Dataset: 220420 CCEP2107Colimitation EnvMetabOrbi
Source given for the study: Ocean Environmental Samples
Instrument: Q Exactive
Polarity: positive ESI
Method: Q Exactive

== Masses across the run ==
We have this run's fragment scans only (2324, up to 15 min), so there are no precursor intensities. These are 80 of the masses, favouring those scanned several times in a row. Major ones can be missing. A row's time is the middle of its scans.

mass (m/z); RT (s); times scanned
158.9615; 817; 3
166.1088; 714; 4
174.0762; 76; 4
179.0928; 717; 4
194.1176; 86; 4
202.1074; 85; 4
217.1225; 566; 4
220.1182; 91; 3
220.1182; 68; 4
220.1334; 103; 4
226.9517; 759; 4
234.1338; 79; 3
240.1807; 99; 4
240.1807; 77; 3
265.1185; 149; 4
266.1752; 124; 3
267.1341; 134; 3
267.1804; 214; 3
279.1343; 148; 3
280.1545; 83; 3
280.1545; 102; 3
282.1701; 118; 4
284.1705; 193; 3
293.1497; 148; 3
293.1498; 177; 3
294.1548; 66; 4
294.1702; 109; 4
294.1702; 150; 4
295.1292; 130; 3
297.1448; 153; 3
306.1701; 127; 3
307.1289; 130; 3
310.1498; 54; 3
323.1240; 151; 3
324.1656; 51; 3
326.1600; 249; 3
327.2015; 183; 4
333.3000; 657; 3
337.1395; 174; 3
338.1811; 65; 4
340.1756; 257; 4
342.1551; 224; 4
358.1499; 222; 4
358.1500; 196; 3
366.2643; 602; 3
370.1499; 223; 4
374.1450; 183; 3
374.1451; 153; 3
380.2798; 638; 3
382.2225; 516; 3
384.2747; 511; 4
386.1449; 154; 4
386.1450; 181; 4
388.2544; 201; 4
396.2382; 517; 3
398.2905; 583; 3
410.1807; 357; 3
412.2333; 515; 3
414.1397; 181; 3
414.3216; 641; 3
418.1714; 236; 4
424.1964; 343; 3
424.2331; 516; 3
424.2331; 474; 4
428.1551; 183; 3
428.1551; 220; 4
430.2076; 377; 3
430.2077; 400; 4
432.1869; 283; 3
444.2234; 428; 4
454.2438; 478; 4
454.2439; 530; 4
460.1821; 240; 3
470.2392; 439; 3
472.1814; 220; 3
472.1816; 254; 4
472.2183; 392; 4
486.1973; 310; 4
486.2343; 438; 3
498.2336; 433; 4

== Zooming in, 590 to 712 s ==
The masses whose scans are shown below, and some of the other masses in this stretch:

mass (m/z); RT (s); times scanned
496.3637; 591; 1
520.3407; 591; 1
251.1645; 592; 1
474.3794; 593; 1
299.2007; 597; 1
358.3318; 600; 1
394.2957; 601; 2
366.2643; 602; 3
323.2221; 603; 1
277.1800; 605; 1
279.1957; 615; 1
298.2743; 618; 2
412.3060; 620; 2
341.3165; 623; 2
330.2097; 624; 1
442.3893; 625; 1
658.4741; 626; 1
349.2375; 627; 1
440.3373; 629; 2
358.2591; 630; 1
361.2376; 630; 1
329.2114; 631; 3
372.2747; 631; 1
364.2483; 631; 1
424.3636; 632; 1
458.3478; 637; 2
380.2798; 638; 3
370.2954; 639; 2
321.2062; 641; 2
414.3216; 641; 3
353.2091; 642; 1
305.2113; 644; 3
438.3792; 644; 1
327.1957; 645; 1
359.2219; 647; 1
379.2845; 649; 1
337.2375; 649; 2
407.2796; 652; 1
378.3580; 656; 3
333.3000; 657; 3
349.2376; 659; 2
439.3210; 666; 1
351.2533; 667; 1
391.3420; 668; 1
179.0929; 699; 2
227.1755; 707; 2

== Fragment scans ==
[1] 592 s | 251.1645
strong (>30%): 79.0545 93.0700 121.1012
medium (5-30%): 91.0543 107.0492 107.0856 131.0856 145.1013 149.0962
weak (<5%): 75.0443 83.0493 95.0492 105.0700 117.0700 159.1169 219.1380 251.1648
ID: The ion is C15H23O3+.
Assigned peaks: 75.0443 = C3H7O2+; 79.0545 = C6H7+; 83.0493 = C5H7O+; 91.0543 = C7H7+; 93.0700 = C7H9+; 107.0492 = C7H7O+; 107.0856 = C8H11+; 121.1012 = C9H13+; 131.0856 = C10H11+; 145.1013 = C11H13+; 149.0962 = C10H13O+; 159.1169 = C12H15+ (loss of C3H8O3); 251.1648 = C15H23O3+ precursor

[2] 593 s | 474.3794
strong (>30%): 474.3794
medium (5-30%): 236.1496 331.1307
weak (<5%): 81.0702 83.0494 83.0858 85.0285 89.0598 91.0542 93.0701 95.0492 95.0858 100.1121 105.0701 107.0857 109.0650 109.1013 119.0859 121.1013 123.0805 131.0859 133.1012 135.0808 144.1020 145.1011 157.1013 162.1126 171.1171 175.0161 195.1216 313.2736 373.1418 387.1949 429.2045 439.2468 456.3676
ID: [M+H]+ of LDGTS 16:0, C26H51NO6 (rule-based lipid annotation).
Assigned peaks: 81.0702 = C6H9+; 83.0494 = C5H7O+; 83.0858 = C6H11+; 85.0285 = C4H5O2+; 91.0542 = C7H7+; 93.0701 = C7H9+; 95.0492 = C6H7O+; 95.0858 = C7H11+; 100.1121 = C6H14N+; 105.0701 = C8H9+; 107.0857 = C8H11+; 109.0650 = C7H9O+; 109.1013 = C8H13+; 119.0859 = C9H11+; 121.1013 = C9H13+; 123.0805 = C8H11O+; 131.0859 = C10H11+; 133.1012 = C10H13+; 135.0808 = C9H11O+; 144.1020 = C7H14NO2+; 145.1011 = C11H13+; 157.1013 = C12H13+; 162.1126 = C7H16NO3+; 171.1171 = C13H15+; 236.1496 = C10H22NO5+; 313.2736 = C19H37O3+; 456.3676 = C26H50NO5+ (loss of H2O); 474.3794 = C26H52NO6+ precursor

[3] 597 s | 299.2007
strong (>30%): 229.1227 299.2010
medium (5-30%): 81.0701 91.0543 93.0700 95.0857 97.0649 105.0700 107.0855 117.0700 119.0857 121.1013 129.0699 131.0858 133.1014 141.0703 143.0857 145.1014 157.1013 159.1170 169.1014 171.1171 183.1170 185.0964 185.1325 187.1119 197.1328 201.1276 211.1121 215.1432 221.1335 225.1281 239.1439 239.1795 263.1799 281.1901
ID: The ion is C20H27O2+.
Assigned peaks: 81.0701 = C6H9+; 91.0543 = C7H7+; 93.0700 = C7H9+; 95.0857 = C7H11+; 97.0649 = C6H9O+; 105.0700 = C8H9+; 107.0855 = C8H11+; 117.0700 = C9H9+; 119.0857 = C9H11+; 121.1013 = C9H13+; 129.0699 = C10H9+; 131.0858 = C10H11+; 133.1014 = C10H13+; 141.0703 = C11H9+; 143.0857 = C11H11+; 145.1014 = C11H13+; 157.1013 = C12H13+; 159.1170 = C12H15+; 169.1014 = C13H13+; 171.1171 = C13H15+; 183.1170 = C14H15+; 185.0964 = C13H13O+; 185.1325 = C14H17+; 187.1119 = C13H15O+; 197.1328 = C15H17+; 201.1276 = C14H17O+ (loss of C6H10O); 211.1121 = C15H15O+ (loss of C5H12O); 215.1432 = C15H19O+ (loss of C5H8O); 221.1335 = C17H17+; 225.1281 = C16H17O+ (loss of C4H10O); 229.1227 = C15H17O2+ (loss of C5H10); 239.1439 = C17H19O+ (loss of C3H8O); 239.1795 = C18H23+ (loss of C2H4O2); 263.1799 = C20H23+ (loss of 2 H2O); 281.1901 = C20H25O+ (loss of H2O); 299.2010 = C20H27O2+ precursor

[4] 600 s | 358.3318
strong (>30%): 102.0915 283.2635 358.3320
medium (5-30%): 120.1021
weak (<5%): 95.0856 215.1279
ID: Likely formula C21H43NO3 ([M+H]+, ion C21H44NO3+).
Assigned peaks: 102.0915 = C5H12NO+; 120.1021 = C5H14NO2+; 283.2635 = C18H35O2+ (loss of C3H9NO); 358.3320 = C21H44NO3+ precursor

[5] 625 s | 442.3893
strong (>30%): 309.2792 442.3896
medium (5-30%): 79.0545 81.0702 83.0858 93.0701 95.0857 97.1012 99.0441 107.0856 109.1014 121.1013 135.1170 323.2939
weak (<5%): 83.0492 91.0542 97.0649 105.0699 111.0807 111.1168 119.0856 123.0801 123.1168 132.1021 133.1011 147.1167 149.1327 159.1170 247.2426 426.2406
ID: The ion is C26H52NO4+.
Assigned peaks: 79.0545 = C6H7+; 81.0702 = C6H9+; 83.0858 = C6H11+; 93.0701 = C7H9+; 95.0857 = C7H11+; 97.1012 = C7H13+; 99.0441 = C5H7O2+; 107.0856 = C8H11+; 109.1014 = C8H13+; 121.1013 = C9H13+; 123.1168 = C9H15+; 133.1011 = C10H13+; 135.1170 = C10H15+; 309.2792 = C20H37O2+; 323.2939 = C21H39O2+; 442.3896 = C26H52NO4+ precursor

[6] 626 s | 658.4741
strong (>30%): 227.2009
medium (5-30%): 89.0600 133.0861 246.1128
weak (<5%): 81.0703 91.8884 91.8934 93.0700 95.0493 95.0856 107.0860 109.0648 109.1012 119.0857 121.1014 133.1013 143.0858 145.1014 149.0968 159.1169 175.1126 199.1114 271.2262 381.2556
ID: The ion is C32H68NO12+.
Assigned peaks: 89.0600 = C4H9O2+; 95.0856 = C7H11+; 133.0861 = C6H13O3+; 227.2009 = C14H27O2+; 246.1128 = C14H16NO3+

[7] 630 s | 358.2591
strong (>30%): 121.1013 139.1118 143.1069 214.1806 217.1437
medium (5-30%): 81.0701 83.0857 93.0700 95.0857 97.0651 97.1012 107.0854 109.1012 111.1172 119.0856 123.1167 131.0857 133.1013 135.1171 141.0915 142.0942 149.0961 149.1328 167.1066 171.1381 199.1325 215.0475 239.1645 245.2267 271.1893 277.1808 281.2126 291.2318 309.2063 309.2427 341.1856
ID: The ion is C19H36NO5+.
Assigned peaks: 81.0701 = C6H9+; 83.0857 = C6H11+; 93.0700 = C7H9+; 95.0857 = C7H11+; 97.0651 = C6H9O+; 97.1012 = C7H13+; 107.0854 = C8H11+; 109.1012 = C8H13+; 111.1172 = C8H15+; 119.0856 = C9H11+; 121.1013 = C9H13+; 123.1167 = C9H15+; 131.0857 = C10H11+; 133.1013 = C10H13+; 135.1171 = C10H15+; 139.1118 = C9H15O+; 141.0915 = C8H13O2+; 143.1069 = C8H15O2+; 149.0961 = C10H13O+; 149.1328 = C11H17+; 167.1066 = C10H15O2+; 171.1381 = C10H19O2+; 199.1325 = C11H19O3+; 214.1806 = C12H24NO2+; 217.1437 = C11H21O4+; 239.1645 = C14H23O3+; 245.2267 = C18H29+; 277.1808 = C17H25O3+; 309.2063 = C18H29O4+

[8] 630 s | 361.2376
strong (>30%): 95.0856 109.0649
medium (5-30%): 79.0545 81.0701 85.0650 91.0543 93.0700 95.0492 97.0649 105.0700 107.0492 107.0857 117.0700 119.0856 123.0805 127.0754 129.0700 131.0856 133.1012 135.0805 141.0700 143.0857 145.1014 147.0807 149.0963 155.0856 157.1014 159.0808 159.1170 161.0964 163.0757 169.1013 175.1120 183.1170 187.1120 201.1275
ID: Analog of Hydrocortisone (CC12CCC(=O)C=C1CCC1C2C(O)CC2(C)C1CCC2(O)C(=O)CO); mass difference -1.9793, +CH2 -O. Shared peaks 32, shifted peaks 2. Ion C22H33O4+, neutral C22H32O4. The link is tentative.
Assigned peaks: 79.0545 = C6H7+; 81.0701 = C6H9+; 91.0543 = C7H7+; 93.0700 = C7H9+; 95.0492 = C6H7O+; 95.0856 = C7H11+; 97.0649 = C6H9O+; 105.0700 = C8H9+; 107.0492 = C7H7O+; 107.0857 = C8H11+; 109.0649 = C7H9O+; 117.0700 = C9H9+; 119.0856 = C9H11+; 123.0805 = C8H11O+; 129.0700 = C10H9+; 131.0856 = C10H11+; 133.1012 = C10H13+; 135.0805 = C9H11O+; 141.0700 = C11H9+; 143.0857 = C11H11+; 145.1014 = C11H13+; 147.0807 = C10H11O+; 155.0856 = C12H11+; 157.1014 = C12H13+; 159.0808 = C11H11O+; 159.1170 = C12H15+; 161.0964 = C11H13O+; 169.1013 = C13H13+; 175.1120 = C12H15O+; 183.1170 = C14H15+

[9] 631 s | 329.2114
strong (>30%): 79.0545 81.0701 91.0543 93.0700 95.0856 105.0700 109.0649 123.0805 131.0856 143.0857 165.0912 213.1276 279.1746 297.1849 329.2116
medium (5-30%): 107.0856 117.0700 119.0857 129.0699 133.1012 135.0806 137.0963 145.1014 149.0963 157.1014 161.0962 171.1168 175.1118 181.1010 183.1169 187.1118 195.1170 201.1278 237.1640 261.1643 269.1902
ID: The ion is C21H29O3+.
Assigned peaks: 79.0545 = C6H7+; 81.0701 = C6H9+; 91.0543 = C7H7+; 93.0700 = C7H9+; 95.0856 = C7H11+; 105.0700 = C8H9+; 107.0856 = C8H11+; 109.0649 = C7H9O+; 117.0700 = C9H9+; 119.0857 = C9H11+; 123.0805 = C8H11O+; 129.0699 = C10H9+; 131.0856 = C10H11+; 133.1012 = C10H13+; 135.0806 = C9H11O+; 137.0963 = C9H13O+; 143.0857 = C11H11+; 145.1014 = C11H13+; 149.0963 = C10H13O+; 157.1014 = C12H13+; 161.0962 = C11H13O+; 165.0912 = C10H13O2+; 171.1168 = C13H15+; 175.1118 = C12H15O+; 181.1010 = C14H13+; 183.1169 = C14H15+; 187.1118 = C13H15O+; 195.1170 = C15H15+; 201.1278 = C14H17O+; 213.1276 = C15H17O+; 237.1640 = C18H21+ (loss of C3H8O3); 261.1643 = C20H21+; 269.1902 = C19H25O+ (loss of C2H4O2); 279.1746 = C20H23O+; 297.1849 = C20H25O2+ (loss of CH4O); 329.2116 = C21H29O3+ precursor

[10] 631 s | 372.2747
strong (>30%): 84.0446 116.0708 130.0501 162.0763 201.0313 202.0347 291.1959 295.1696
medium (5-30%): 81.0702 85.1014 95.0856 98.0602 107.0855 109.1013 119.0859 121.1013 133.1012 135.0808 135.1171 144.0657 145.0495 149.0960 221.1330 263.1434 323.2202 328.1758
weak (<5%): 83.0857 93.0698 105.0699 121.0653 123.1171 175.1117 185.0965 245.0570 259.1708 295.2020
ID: Likely formula C20H37NO5 ([M+H]+, ion C20H38NO5+).
Assigned peaks: 81.0702 = C6H9+; 83.0857 = C6H11+; 84.0446 = C4H6NO+; 85.1014 = C6H13+; 93.0698 = C7H9+; 95.0856 = C7H11+; 98.0602 = C5H8NO+; 107.0855 = C8H11+; 109.1013 = C8H13+; 116.0708 = C5H10NO2+; 119.0859 = C9H11+; 121.1013 = C9H13+; 130.0501 = C5H8NO3+; 133.1012 = C10H13+; 135.0808 = C9H11O+; 135.1171 = C10H15+; 144.0657 = C6H10NO3+; 145.0495 = C6H9O4+; 149.0960 = C10H13O+; 162.0763 = C6H12NO4+; 291.1959 = C18H27O3+

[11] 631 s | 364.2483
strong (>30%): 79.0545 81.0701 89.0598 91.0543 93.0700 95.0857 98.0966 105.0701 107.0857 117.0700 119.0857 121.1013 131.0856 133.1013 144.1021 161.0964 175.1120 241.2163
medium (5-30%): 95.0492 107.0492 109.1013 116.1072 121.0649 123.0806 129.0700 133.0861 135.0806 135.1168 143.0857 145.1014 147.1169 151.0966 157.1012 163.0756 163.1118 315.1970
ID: The ion is C21H34NO4+.
Assigned peaks: 79.0545 = C6H7+; 81.0701 = C6H9+; 91.0543 = C7H7+; 93.0700 = C7H9+; 95.0492 = C6H7O+; 95.0857 = C7H11+; 105.0701 = C8H9+; 107.0492 = C7H7O+; 107.0857 = C8H11+; 109.1013 = C8H13+; 117.0700 = C9H9+; 119.0857 = C9H11+; 121.0649 = C8H9O+; 121.1013 = C9H13+; 123.0806 = C8H11O+; 129.0700 = C10H9+; 131.0856 = C10H11+; 133.1013 = C10H13+; 135.0806 = C9H11O+; 135.1168 = C10H15+; 143.0857 = C11H11+; 145.1014 = C11H13+; 147.1169 = C11H15+; 151.0966 = C6H15O4+; 157.1012 = C12H13+; 161.0964 = C11H13O+; 163.0756 = C10H11O2+; 163.1118 = C11H15O+; 175.1120 = C12H15O+; 241.2163 = C15H29O2+

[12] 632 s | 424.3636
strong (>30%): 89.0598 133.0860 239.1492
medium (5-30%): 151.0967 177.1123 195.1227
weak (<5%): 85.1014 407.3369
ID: Laureth-5, CCCCCCCCCCCCOCCOCCOCCOCCOCCO or a close isomer (C22H46O6, [M+NH4]+). Class: Organooxygen compounds.
Assigned peaks: 85.1014 = C6H13+; 151.0967 = C6H15O4+; 195.1227 = C8H19O5+; 239.1492 = C10H23O6+
Chance of each structure for C22H46O6 [M+NH4]+: Laureth-5, CCCCCCCCCCCCOCCOCCOCCOCCOCCO (0.49); other (0.51)

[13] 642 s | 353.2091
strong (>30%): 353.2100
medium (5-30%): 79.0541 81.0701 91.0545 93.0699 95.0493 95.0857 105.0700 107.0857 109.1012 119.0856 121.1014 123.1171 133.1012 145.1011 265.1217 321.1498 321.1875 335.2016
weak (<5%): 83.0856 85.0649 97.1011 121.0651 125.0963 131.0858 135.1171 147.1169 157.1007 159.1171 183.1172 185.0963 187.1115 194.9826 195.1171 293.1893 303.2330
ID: The ion is C21H30NaO3+. This ion alone may not settle the call.
Assigned peaks: 79.0541 = C6H7+; 81.0701 = C6H9+; 83.0856 = C6H11+; 85.0649 = C5H9O+; 91.0545 = C7H7+; 93.0699 = C7H9+; 95.0493 = C6H7O+; 95.0857 = C7H11+; 97.1011 = C7H13+; 105.0700 = C8H9+; 107.0857 = C8H11+; 109.1012 = C8H13+; 119.0856 = C9H11+; 121.0651 = C8H9O+; 121.1014 = C9H13+; 123.1171 = C9H15+; 125.0963 = C8H13O+; 131.0858 = C10H11+; 133.1012 = C10H13+; 135.1171 = C10H15+; 145.1011 = C11H13+; 147.1169 = C11H15+; 157.1007 = C12H13+; 159.1171 = C12H15+; 183.1172 = C14H15+; 185.0963 = C13H13O+; 187.1115 = C13H15O+; 195.1171 = C15H15+; 353.2100 = C21H30NaO3+ precursor

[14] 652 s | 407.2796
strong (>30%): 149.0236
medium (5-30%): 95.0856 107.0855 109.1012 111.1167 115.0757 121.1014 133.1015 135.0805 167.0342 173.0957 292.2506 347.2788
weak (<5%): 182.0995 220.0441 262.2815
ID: Likely formula C24H38O5 ([M+H]+, ion C24H39O5+).
Assigned peaks: 95.0856 = C7H11+; 107.0855 = C8H11+; 109.1012 = C8H13+; 111.1167 = C8H15+; 115.0757 = C6H11O2+; 121.1014 = C9H13+; 133.1015 = C10H13+; 135.0805 = C9H11O+; 149.0236 = C8H5O3+; 167.0342 = C8H7O4+; 173.0957 = C12H13O+
Chance of each structure for C24H38O5 [M+H]+: CCCCC(CC)COC(=O)c1ccccc1C(=O)OCC(CC)CC(O)CC (0.05); CCCCCCCCOC(=O)c1ccccc1C(=O)OCCCCCCCCO (in silico) (0.05); other (0.90)

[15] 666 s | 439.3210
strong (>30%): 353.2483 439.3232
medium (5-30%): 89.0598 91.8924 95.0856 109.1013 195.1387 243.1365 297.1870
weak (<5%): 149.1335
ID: The ion is C29H43O3+.
Assigned peaks: 95.0856 = C7H11+; 109.1013 = C8H13+; 149.1335 = C11H17+; 195.1387 = C12H19O2+; 353.2483 = C24H33O2+ (loss of C5H10O); 439.3232 = C29H43O3+ precursor

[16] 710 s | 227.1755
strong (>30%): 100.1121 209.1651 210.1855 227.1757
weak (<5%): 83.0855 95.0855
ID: Likely formula C12H22N2O2 ([M+H]+, ion C12H23N2O2+).
Assigned peaks: 83.0855 = C6H11+; 100.1121 = C6H14N+; 209.1651 = C12H21N2O+ (loss of H2O); 227.1757 = C12H23N2O2+ precursor

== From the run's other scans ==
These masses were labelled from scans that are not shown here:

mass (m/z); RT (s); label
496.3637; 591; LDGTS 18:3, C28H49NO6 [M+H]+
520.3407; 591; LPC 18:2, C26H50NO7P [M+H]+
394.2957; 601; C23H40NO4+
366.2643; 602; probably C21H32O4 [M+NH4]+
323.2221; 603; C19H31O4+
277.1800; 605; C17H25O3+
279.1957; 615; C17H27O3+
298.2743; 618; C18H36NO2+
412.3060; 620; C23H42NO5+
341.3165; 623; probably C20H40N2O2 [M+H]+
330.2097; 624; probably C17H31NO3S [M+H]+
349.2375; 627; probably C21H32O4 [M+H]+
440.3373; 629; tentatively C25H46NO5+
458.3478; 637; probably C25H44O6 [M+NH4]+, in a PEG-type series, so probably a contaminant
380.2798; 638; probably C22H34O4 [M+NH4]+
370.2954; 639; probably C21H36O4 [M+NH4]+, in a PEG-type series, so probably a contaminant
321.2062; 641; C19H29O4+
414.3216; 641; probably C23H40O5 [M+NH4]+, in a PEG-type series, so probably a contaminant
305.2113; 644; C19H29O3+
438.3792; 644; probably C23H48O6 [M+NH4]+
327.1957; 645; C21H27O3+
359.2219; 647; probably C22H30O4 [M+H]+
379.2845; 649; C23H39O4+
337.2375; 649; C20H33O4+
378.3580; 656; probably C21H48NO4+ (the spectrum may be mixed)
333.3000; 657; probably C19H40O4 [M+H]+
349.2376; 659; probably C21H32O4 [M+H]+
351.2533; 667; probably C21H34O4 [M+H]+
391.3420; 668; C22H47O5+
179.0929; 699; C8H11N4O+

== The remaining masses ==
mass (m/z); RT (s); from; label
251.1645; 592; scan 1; C15H23O3+
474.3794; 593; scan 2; LDGTS 16:0, C26H51NO6 [M+H]+
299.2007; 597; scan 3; C20H27O2+
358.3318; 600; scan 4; probably C21H43NO3 [M+H]+
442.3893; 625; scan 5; C26H52NO4+
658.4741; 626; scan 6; C32H68NO12+
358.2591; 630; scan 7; C19H36NO5+
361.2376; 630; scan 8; C22H33O4+
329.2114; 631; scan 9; C21H29O3+
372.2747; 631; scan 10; probably C20H37NO5 [M+H]+
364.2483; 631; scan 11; C21H34NO4+
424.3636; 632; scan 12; Laureth-5 or an isomer, C22H46O6 [M+NH4]+, usually a lab contaminant
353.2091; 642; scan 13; probably C21H30NaO3+
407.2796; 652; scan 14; probably C24H38O5 [M+H]+
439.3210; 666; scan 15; C29H43O3+
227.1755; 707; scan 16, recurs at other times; probably C12H22N2O2 [M+H]+ (perhaps background, or a peak's tail)